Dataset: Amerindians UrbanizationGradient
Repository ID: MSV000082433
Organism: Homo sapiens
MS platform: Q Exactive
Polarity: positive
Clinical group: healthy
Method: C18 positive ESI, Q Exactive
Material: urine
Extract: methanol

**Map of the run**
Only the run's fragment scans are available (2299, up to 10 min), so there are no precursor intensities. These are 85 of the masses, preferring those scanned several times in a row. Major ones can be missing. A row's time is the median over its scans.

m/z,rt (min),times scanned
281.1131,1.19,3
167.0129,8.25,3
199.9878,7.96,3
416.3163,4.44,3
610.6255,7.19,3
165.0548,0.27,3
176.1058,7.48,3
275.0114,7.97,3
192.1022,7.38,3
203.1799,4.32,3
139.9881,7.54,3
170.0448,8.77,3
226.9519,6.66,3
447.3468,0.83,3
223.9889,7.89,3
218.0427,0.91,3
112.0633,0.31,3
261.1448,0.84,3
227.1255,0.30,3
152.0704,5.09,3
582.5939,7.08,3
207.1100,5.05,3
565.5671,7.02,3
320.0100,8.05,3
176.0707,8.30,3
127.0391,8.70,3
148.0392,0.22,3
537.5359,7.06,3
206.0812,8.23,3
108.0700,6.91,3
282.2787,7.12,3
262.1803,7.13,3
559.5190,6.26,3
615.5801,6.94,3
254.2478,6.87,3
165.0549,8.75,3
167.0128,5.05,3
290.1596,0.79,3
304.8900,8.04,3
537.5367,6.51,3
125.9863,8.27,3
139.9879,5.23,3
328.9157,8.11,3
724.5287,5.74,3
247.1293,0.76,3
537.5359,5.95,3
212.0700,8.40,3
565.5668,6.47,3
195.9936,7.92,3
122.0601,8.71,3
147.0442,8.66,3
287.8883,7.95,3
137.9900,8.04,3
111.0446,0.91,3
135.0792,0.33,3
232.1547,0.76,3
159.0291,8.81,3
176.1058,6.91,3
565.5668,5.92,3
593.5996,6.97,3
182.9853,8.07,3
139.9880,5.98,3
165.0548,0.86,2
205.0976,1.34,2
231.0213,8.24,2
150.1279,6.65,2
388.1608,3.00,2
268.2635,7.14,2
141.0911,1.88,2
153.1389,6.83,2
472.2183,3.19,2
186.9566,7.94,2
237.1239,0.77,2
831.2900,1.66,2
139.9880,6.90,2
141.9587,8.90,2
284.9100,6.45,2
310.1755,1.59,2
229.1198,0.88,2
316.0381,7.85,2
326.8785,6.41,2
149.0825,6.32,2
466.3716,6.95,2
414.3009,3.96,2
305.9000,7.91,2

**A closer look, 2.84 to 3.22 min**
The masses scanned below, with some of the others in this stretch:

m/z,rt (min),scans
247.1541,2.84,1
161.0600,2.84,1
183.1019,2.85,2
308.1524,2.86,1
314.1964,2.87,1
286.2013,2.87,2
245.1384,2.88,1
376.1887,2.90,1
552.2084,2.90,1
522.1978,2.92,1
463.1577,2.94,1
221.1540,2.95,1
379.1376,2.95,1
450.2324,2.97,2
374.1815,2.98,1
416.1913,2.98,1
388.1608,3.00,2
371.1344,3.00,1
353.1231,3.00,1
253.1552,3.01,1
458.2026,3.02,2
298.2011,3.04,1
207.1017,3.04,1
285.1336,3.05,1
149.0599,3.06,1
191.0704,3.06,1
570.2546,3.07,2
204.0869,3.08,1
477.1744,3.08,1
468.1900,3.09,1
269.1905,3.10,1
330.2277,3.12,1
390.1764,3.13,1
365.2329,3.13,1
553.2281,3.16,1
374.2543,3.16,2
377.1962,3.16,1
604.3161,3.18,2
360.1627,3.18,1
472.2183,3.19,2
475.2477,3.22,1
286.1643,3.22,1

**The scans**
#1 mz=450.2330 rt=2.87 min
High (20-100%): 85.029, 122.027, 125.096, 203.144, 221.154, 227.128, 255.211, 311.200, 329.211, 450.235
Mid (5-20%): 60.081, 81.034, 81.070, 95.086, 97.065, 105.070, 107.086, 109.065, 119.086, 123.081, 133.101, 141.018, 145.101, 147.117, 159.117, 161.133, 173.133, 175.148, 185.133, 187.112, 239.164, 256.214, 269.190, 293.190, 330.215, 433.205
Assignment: Ion formula probably C20H36NO10+. This scan alone may not settle the call. Estimated probability 0.69.
Peak assignments: m/z 81.034 C5H5O+ | m/z 81.070 C6H9+ | m/z 85.029 C4H5O2+ | m/z 95.086 C7H11+ | m/z 97.065 C6H9O+ | m/z 105.070 C8H9+ | m/z 107.086 C8H11+ | m/z 109.065 C7H9O+ | m/z 119.086 C9H11+ | m/z 123.081 C8H11O+ | m/z 125.096 C8H13O+ | m/z 133.101 C10H13+ | m/z 141.018 C6H5O4+ | m/z 145.101 C11H13+ | m/z 147.117 C11H15+ | m/z 159.117 C12H15+ | m/z 161.133 C12H17+ | m/z 173.133 C13H17+ | m/z 175.148 C13H19+ | m/z 185.133 C14H17+ | m/z 187.112 C13H15O+ | m/z 203.144 C14H19O+ | m/z 221.154 C14H21O2+ | m/z 227.128 C12H19O4+ | m/z 239.164 C14H23O3+ | m/z 255.211 C19H27+ | m/z 269.190 C19H25O+ | m/z 433.205 C20H33O10+ (loss of NH3) | m/z 450.235 C20H36NO10+ precursor

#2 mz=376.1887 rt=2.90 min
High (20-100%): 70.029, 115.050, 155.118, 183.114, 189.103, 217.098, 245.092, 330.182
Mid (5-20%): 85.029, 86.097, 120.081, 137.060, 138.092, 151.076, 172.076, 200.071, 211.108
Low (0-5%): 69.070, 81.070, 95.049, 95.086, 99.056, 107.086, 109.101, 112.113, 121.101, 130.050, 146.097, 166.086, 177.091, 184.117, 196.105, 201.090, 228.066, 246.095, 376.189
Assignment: Composition C19H26N3O5+; not identified further. Estimated probability 0.99.
Peak assignments: m/z 69.070 C5H9+ | m/z 70.029 C3H4NO+ | m/z 85.029 C4H5O2+ | m/z 86.097 C5H12N+ | m/z 115.050 C4H7N2O2+ | m/z 120.081 C8H10N+ | m/z 121.101 C9H13+ | m/z 137.060 C8H9O2+ | m/z 138.092 C8H12NO+ | m/z 146.097 C10H12N+ | m/z 151.076 C9H11O2+ | m/z 155.118 C8H15N2O+ | m/z 172.076 C11H10NO+ | m/z 183.114 C9H15N2O2+ (loss of C10H11NO3) | m/z 189.103 C11H13N2O+ (loss of C8H13NO4) | m/z 200.071 C12H10NO2+ (loss of C7H16N2O3) | m/z 211.108 C10H15N2O3+ (loss of C9H11NO2) | m/z 217.098 C12H13N2O2+ (loss of C7H13NO3) | m/z 245.092 C13H13N2O3+ (loss of C6H13NO2) | m/z 330.182 C18H24N3O3+ (loss of CH2O2) | m/z 376.189 C19H26N3O5+ precursor

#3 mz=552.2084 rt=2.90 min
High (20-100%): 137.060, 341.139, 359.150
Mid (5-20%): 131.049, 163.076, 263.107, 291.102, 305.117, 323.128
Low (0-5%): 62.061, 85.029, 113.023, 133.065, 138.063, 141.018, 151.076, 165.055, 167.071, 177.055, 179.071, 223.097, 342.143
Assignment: C26H34NO12+; most likely C26H30O12 as [M+NH4]+. No structure assigned. Estimated probability 0.98. Likely class: Lignan glycosides.
Peak assignments: m/z 85.029 C4H5O2+ | m/z 131.049 C9H7O+ | m/z 137.060 C8H9O2+ | m/z 141.018 C6H5O4+ | m/z 163.076 C10H11O2+ | m/z 223.097 C12H15O4+ | m/z 263.107 C18H15O2+ | m/z 291.102 C19H15O3+ | m/z 323.128 C20H19O4+ | m/z 341.139 C20H21O5+ | m/z 359.150 C20H23O6+ (loss of C6H11NO6)

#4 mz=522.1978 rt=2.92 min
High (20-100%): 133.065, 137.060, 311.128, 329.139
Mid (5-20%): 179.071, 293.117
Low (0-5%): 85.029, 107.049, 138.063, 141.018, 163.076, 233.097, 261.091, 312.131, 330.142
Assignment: C25H32NO11+; most likely C25H28O11 as [M+NH4]+. No structure assigned. Estimated probability 0.99. Likely class: Lignan glycosides.
Peak assignments: m/z 107.049 C7H7O+ | m/z 133.065 C9H9O+ | m/z 137.060 C8H9O2+ | m/z 179.071 C10H11O3+ | m/z 261.091 C18H13O2+ | m/z 293.117 C19H17O3+ | m/z 311.128 C19H19O4+ | m/z 329.139 C19H21O5+ (loss of C6H11NO6)

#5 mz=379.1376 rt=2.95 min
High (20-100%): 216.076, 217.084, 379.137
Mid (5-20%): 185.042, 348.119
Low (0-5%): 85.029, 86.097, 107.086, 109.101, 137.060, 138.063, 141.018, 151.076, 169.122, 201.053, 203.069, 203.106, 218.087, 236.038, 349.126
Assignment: C17H24NaO8+; most likely C17H24O8 as [M+Na]+. No structure assigned. Estimated probability 0.96. Likely class: Organooxygen compounds.
Peak assignments: m/z 137.060 C8H9O2+ | m/z 185.042 C6H10NaO5+ (loss of C11H14O3) | m/z 201.053 C10H10NaO3+ (loss of C7H14O5) | m/z 203.069 C10H12NaO3+ (loss of C7H12O5) | m/z 203.106 C13H15O2+ (loss of C4H9NaO6) | m/z 216.076 C11H13NaO3+• | m/z 217.084 C11H14NaO3+ (loss of C6H10O5) | m/z 348.119 C16H21NaO7+• | m/z 349.126 C16H22NaO7+ (loss of CH2O) | m/z 379.137 C17H24NaO8+ precursor
Candidates for C17H24O8 [M+Na]+, with the chance of each: Acantrifoside E, CC=Cc1cc(OC)c(OC2OC(CO)C(O)C(O)C2O)c(OC)c1 44% | not listed 56%

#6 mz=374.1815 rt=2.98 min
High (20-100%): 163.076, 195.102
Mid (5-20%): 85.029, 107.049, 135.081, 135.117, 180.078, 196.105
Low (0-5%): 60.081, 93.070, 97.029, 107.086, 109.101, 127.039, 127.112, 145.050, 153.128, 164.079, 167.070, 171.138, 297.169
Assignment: Appears at about the same time as scan 5, and together they fit one molecule, C17H24O8, as [M+Na]+ there and [M+NH4]+ here. So this ion is probably C17H28NO8+.
Peak assignments: m/z 85.029 C4H5O2+ | m/z 107.049 C7H7O+ | m/z 135.081 C9H11O+ | m/z 135.117 C10H15+ | m/z 163.076 C10H11O2+ | m/z 195.102 C11H15O3+ (loss of C6H13NO5)

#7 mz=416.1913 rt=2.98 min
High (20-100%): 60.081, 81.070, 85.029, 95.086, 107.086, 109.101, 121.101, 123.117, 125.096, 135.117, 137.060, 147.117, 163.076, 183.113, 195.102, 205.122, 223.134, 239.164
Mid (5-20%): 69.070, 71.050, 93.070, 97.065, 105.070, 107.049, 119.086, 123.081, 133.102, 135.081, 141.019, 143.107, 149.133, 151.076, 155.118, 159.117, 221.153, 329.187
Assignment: Composition C19H30NO9+; not identified further. This scan alone may not settle the call. Estimated probability 0.97.
Peak assignments: m/z 69.070 C5H9+ | m/z 71.050 C4H7O+ | m/z 81.070 C6H9+ | m/z 85.029 C4H5O2+ | m/z 93.070 C7H9+ | m/z 95.086 C7H11+ | m/z 97.065 C6H9O+ | m/z 105.070 C8H9+ | m/z 107.049 C7H7O+ | m/z 107.086 C8H11+ | m/z 109.101 C8H13+ | m/z 119.086 C9H11+ | m/z 121.101 C9H13+ | m/z 123.081 C8H11O+ | m/z 123.117 C9H15+ | m/z 125.096 C8H13O+ | m/z 133.102 C10H13+ | m/z 135.081 C9H11O+ | m/z 135.117 C10H15+ | m/z 137.060 C8H9O2+ | m/z 141.019 C6H5O4+ | m/z 143.107 C8H15O2+ | m/z 147.117 C11H15+ | m/z 149.133 C11H17+ | m/z 151.076 C9H11O2+ | m/z 159.117 C12H15+ | m/z 163.076 C10H11O2+ | m/z 195.102 C11H15O3+ | m/z 205.122 C13H17O2+ | m/z 221.153 C14H21O2+ (loss of C5H9NO7) | m/z 223.134 C13H19O3+ (loss of C6H11NO6) | m/z 239.164 C14H23O3+ (loss of C5H7NO6)

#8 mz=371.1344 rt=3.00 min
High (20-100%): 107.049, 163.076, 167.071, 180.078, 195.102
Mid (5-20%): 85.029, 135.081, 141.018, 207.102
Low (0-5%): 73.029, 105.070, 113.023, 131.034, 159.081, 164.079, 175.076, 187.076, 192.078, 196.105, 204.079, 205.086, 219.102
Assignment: C17H23O9+; most likely C17H22O9 as [M+H]+. No structure assigned. Estimated probability 0.87.
Peak assignments: m/z 85.029 C4H5O2+ | m/z 107.049 C7H7O+ | m/z 135.081 C9H11O+ | m/z 141.018 C6H5O4+ | m/z 163.076 C10H11O2+ | m/z 167.071 C9H11O3+ | m/z 180.078 C10H12O3+• | m/z 187.076 C12H11O2+ (loss of C5H12O7) | m/z 195.102 C11H15O3+ (loss of C6H8O6) | m/z 205.086 C12H13O3+ (loss of C5H10O6) | m/z 207.102 C12H15O3+ (loss of C5H8O6)

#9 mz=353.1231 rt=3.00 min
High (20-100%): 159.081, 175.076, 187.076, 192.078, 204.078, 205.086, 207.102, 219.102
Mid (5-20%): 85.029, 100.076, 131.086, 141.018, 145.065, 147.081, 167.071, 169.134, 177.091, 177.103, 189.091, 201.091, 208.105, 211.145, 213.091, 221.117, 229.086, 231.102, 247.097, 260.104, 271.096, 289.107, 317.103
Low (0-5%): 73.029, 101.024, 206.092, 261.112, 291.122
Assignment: Comes out with scan 8, and together they fit one molecule, C17H22O9, as [M+H]+ there and [M+H-H2O]+ here. So this ion is probably C17H21O8+.
Peak assignments: m/z 73.029 C3H5O2+ | m/z 85.029 C4H5O2+ | m/z 101.024 C4H5O3+ | m/z 131.086 C10H11+ | m/z 141.018 C6H5O4+ | m/z 145.065 C10H9O+ | m/z 147.081 C10H11O+ | m/z 159.081 C11H11O+ (loss of C6H10O7) | m/z 167.071 C9H11O3+ (loss of C8H10O5) | m/z 175.076 C11H11O2+ (loss of C6H10O6) | m/z 177.091 C11H13O2+ (loss of C6H8O6) | m/z 187.076 C12H11O2+ (loss of C5H10O6) | m/z 189.091 C12H13O2+ (loss of C5H8O6) | m/z 192.078 C11H12O3+• | m/z 201.091 C13H13O2+ (loss of C4H8O6) | m/z 204.078 C12H12O3+• | m/z 205.086 C12H13O3+ (loss of C5H8O5) | m/z 207.102 C12H15O3+ (loss of C5H6O5) | m/z 213.091 C14H13O2+ (loss of C3H8O6) | m/z 219.102 C13H15O3+ (loss of C4H6O5) | m/z 221.117 C13H17O3+ (loss of C4H4O5) | m/z 229.086 C14H13O3+ (loss of C3H8O5) | m/z 231.102 C14H15O3+ (loss of C3H6O5) | m/z 247.097 C14H15O4+ (loss of C3H6O4) | m/z 261.112 C15H17O4+ (loss of C2H4O4) | m/z 271.096 C16H15O4+ | m/z 289.107 C16H17O5+ (loss of CH2O2 + H2O) | m/z 291.122 C16H19O5+ (loss of CH2O3) | m/z 317.103 C17H17O6+ (loss of 2 H2O)

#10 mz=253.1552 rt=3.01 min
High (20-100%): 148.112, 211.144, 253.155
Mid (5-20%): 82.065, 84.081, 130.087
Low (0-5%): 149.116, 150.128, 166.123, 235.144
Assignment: Ion formula probably C13H21N2O3+. Estimated probability 0.87. Likely class: Carboxylic acids and derivatives.
Peak assignments: m/z 82.065 C5H8N+ (loss of C8H13NO3) | m/z 84.081 C5H10N+ (loss of C8H11NO3) | m/z 130.087 C6H12NO2+ (loss of C7H9NO) | m/z 148.112 C10H14N+ (loss of C3H7NO3) | m/z 211.144 C11H19N2O2+ (loss of C2H2O) | m/z 253.155 C13H21N2O3+ precursor

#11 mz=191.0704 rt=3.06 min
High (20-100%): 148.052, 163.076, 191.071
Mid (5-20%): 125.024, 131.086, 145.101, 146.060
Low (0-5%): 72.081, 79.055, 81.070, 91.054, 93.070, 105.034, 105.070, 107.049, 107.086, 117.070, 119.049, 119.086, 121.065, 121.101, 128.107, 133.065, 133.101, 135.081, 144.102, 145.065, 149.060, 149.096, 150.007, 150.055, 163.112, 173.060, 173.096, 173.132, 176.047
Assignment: Composition C11H11O3+; not identified further. Estimated probability 1.00.
Peak assignments: m/z 79.055 C6H7+ (loss of C5H4O3) | m/z 91.054 C7H7+ (loss of C4H4O3) | m/z 93.070 C7H9+ (loss of C4H2O3) | m/z 105.034 C7H5O+ (loss of C4H6O2) | m/z 105.070 C8H9+ (loss of C3H2O3) | m/z 107.049 C7H7O+ (loss of C4H4O2) | m/z 107.086 C8H11+ (loss of C3O3) | m/z 117.070 C9H9+ (loss of C2H2O3) | m/z 119.049 C8H7O+ (loss of C3H4O2) | m/z 119.086 C9H11+ (loss of C2O3) | m/z 121.065 C8H9O+ (loss of C3H2O2) | m/z 125.024 C6H5O3+ (loss of C5H6) | m/z 133.065 C9H9O+ (loss of C2H2O2) | m/z 135.081 C9H11O+ (loss of C2O2) | m/z 145.065 C10H9O+ (loss of CH2O2) | m/z 148.052 C9H8O2+• | m/z 149.060 C9H9O2+ (loss of C2H2O) | m/z 163.076 C10H11O2+ (loss of CO) | m/z 173.060 C11H9O2+ (loss of H2O) | m/z 176.047 C10H8O3+• | m/z 191.071 C11H11O3+ precursor

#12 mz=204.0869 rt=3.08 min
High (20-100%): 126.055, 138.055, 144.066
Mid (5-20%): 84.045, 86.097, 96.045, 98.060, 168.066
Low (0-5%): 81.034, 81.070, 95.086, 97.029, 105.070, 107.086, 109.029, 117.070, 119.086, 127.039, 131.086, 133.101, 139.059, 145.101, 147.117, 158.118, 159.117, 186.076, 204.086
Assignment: Composition C8H14NO5+; not identified further. Estimated probability 1.00. Likely class: Organooxygen compounds.
Peak assignments: m/z 84.045 C4H6NO+ (loss of C4H8O4) | m/z 86.097 C5H12N+ (loss of C3H2O5) | m/z 96.045 C5H6NO+ (loss of C3H8O4) | m/z 98.060 C5H8NO+ (loss of C3H6O4) | m/z 126.055 C6H8NO2+ (loss of C2H6O3) | m/z 138.055 C7H8NO2+ | m/z 144.066 C6H10NO3+ (loss of C2H4O2) | m/z 168.066 C8H10NO3+ (loss of 2 H2O) | m/z 186.076 C8H12NO4+ (loss of H2O) | m/z 204.086 C8H14NO5+ precursor

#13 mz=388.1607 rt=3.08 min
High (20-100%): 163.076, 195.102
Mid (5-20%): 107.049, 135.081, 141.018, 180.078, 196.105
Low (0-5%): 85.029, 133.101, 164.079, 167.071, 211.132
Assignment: Elutes with scan 8, and together they fit one molecule, C17H22O9, as [M+H]+ there and [M+NH4]+ here. The ion is then C17H26NO9+.
Peak assignments: m/z 107.049 C7H7O+ | m/z 135.081 C9H11O+ | m/z 141.018 C6H5O4+ | m/z 163.076 C10H11O2+ | m/z 180.078 C10H12O3+• | m/z 195.102 C11H15O3+ (loss of C6H11NO6)
Candidates for C17H22O9 [M+NH4]+, with the chance of each: C=CCc1cc(OC)c(OC2OC(C(=O)O)C(O)C(O)C2O)c(OC)c1 (in silico) 16% | C=CCc1cc(OC)c(OC)c(OC2OC(C(=O)O)C(O)C(O)C2O)c1 (in silico) 4% | not listed 80%

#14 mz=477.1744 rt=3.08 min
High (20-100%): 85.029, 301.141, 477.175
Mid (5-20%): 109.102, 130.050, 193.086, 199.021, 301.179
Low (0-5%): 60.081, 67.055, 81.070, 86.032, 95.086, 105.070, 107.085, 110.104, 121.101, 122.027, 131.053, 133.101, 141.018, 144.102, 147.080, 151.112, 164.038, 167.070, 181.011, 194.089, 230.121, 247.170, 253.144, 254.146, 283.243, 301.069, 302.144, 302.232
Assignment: C22H30NaO10+; most likely C22H30O10 as [M+Na]+. No structure assigned. Estimated probability 0.92.
Peak assignments: m/z 67.055 C5H7+ | m/z 81.070 C6H9+ | m/z 85.029 C4H5O2+ | m/z 95.086 C7H11+ | m/z 109.102 C8H13+ | m/z 133.101 C10H13+ | m/z 193.086 C11H13O3+ | m/z 199.021 C6H8NaO6+ | m/z 247.170 C16H23O2+ | m/z 253.144 C14H21O4+ | m/z 301.141 C16H22NaO4+ (loss of C6H8O6) | m/z 477.175 C22H30NaO10+ precursor

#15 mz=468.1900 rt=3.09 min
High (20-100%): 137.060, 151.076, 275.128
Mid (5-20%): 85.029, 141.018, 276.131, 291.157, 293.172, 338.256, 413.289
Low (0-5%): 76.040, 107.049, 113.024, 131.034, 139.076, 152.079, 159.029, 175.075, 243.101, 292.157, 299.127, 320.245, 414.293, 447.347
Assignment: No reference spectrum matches. Formula candidates: C21H31N3O7P+, score 0.17. Low-mass fragments fit 85.029 C4H5O2+.

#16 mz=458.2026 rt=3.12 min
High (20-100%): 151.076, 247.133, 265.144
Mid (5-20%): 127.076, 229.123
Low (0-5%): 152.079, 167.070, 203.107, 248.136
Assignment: C21H32NO10+; most likely C21H28O10 as [M+NH4]+. No structure assigned. Estimated probability 0.99. Likely class: Organooxygen compounds.
Peak assignments: m/z 127.076 C7H11O2+ | m/z 151.076 C9H11O2+ | m/z 229.123 C15H17O2+ | m/z 247.133 C15H19O3+ | m/z 265.144 C15H21O4+ (loss of C6H11NO6)
Candidates for C21H28O10 [M+NH4]+, with the chance of each: gamma-CEHC glucuronide, Cc1c(OC2OC(C(=O)O)C(O)C(O)C2O)cc2c(c1C)OC(C)(CCC(=O)O)CC2 45% | not listed 55%

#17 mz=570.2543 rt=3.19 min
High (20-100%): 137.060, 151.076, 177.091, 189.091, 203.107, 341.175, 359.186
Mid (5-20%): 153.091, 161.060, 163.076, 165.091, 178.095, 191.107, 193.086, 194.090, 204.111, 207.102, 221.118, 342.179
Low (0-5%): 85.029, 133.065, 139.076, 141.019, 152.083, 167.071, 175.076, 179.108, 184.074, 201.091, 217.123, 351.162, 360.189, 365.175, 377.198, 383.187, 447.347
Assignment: C27H40NO12+; most likely C27H36O12 as [M+NH4]+. No structure assigned. Estimated probability 0.99.
Peak assignments: m/z 137.060 C8H9O2+ | m/z 151.076 C9H11O2+ | m/z 153.091 C9H13O2+ | m/z 161.060 C10H9O2+ | m/z 163.076 C10H11O2+ | m/z 165.091 C10H13O2+ | m/z 177.091 C11H13O2+ | m/z 189.091 C12H13O2+ | m/z 191.107 C12H15O2+ | m/z 193.086 C11H13O3+ | m/z 203.107 C13H15O2+ | m/z 207.102 C12H15O3+ | m/z 217.123 C14H17O2+ | m/z 221.118 C13H17O3+ | m/z 341.175 C21H25O4+ | m/z 359.186 C21H27O5+

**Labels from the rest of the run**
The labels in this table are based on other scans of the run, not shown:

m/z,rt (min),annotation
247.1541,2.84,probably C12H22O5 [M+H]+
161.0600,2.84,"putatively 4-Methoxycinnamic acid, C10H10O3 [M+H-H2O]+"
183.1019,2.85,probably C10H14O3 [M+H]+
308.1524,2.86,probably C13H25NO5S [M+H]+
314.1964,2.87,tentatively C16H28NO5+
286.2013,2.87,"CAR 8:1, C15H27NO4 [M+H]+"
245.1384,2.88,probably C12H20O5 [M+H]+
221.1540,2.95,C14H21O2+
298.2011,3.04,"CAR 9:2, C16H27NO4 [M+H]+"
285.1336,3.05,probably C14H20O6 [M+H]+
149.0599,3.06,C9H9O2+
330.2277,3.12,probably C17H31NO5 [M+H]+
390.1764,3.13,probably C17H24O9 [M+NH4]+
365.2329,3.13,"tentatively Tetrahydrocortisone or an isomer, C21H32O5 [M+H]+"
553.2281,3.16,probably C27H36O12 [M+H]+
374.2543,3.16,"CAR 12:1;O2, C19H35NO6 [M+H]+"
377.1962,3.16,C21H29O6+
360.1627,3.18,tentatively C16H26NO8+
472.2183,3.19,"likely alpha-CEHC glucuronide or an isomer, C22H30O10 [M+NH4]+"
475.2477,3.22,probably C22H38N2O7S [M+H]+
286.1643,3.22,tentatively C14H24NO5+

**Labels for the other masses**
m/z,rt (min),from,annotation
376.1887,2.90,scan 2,C19H26N3O5+
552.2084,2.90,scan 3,probably C26H30O12 [M+NH4]+
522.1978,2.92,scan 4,probably C25H28O11 [M+NH4]+
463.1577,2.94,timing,probably [M+Na]+ of the molecule that gives 458.2026 (C21H28O10)
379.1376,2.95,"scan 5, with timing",probably [M+Na]+ of the molecule that gives 374.1815 (C17H24O8)
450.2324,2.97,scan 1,tentatively C20H36NO10+
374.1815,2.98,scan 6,probably C17H24O8 [M+NH4]+
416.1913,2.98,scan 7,probably C19H30NO9+
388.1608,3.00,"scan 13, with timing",probably [M+NH4]+ of the molecule that gives 371.1344 (C17H22O9)
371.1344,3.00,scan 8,probably C17H22O9 [M+H]+
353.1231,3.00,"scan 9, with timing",probably [M+H-H2O]+ of the molecule that gives 371.1344 (C17H22O9)
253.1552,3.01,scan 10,tentatively C13H21N2O3+
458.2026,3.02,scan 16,probably C21H28O10 [M+NH4]+
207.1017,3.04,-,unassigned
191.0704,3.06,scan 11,C11H11O3+
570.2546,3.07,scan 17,probably C27H36O12 [M+NH4]+
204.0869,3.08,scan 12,C8H14NO5+
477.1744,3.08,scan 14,probably C22H30O10 [M+Na]+
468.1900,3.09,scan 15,unassigned
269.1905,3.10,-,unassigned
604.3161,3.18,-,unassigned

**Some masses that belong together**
- At 2.98 min, 2 masses probably come from one molecule, C17H24O8: 374.1815 [M+NH4]+ and 379.1376 [M+Na]+.
- At 3.00 min, 3 masses probably come from one molecule, C17H22O9: 371.1344 [M+H]+, 388.1608 [M+NH4]+ and 353.1231 [M+H-H2O]+.
- At 3.02 min, 2 masses probably come from one molecule, C21H28O10: 458.2026 [M+NH4]+ and 463.1577 [M+Na]+.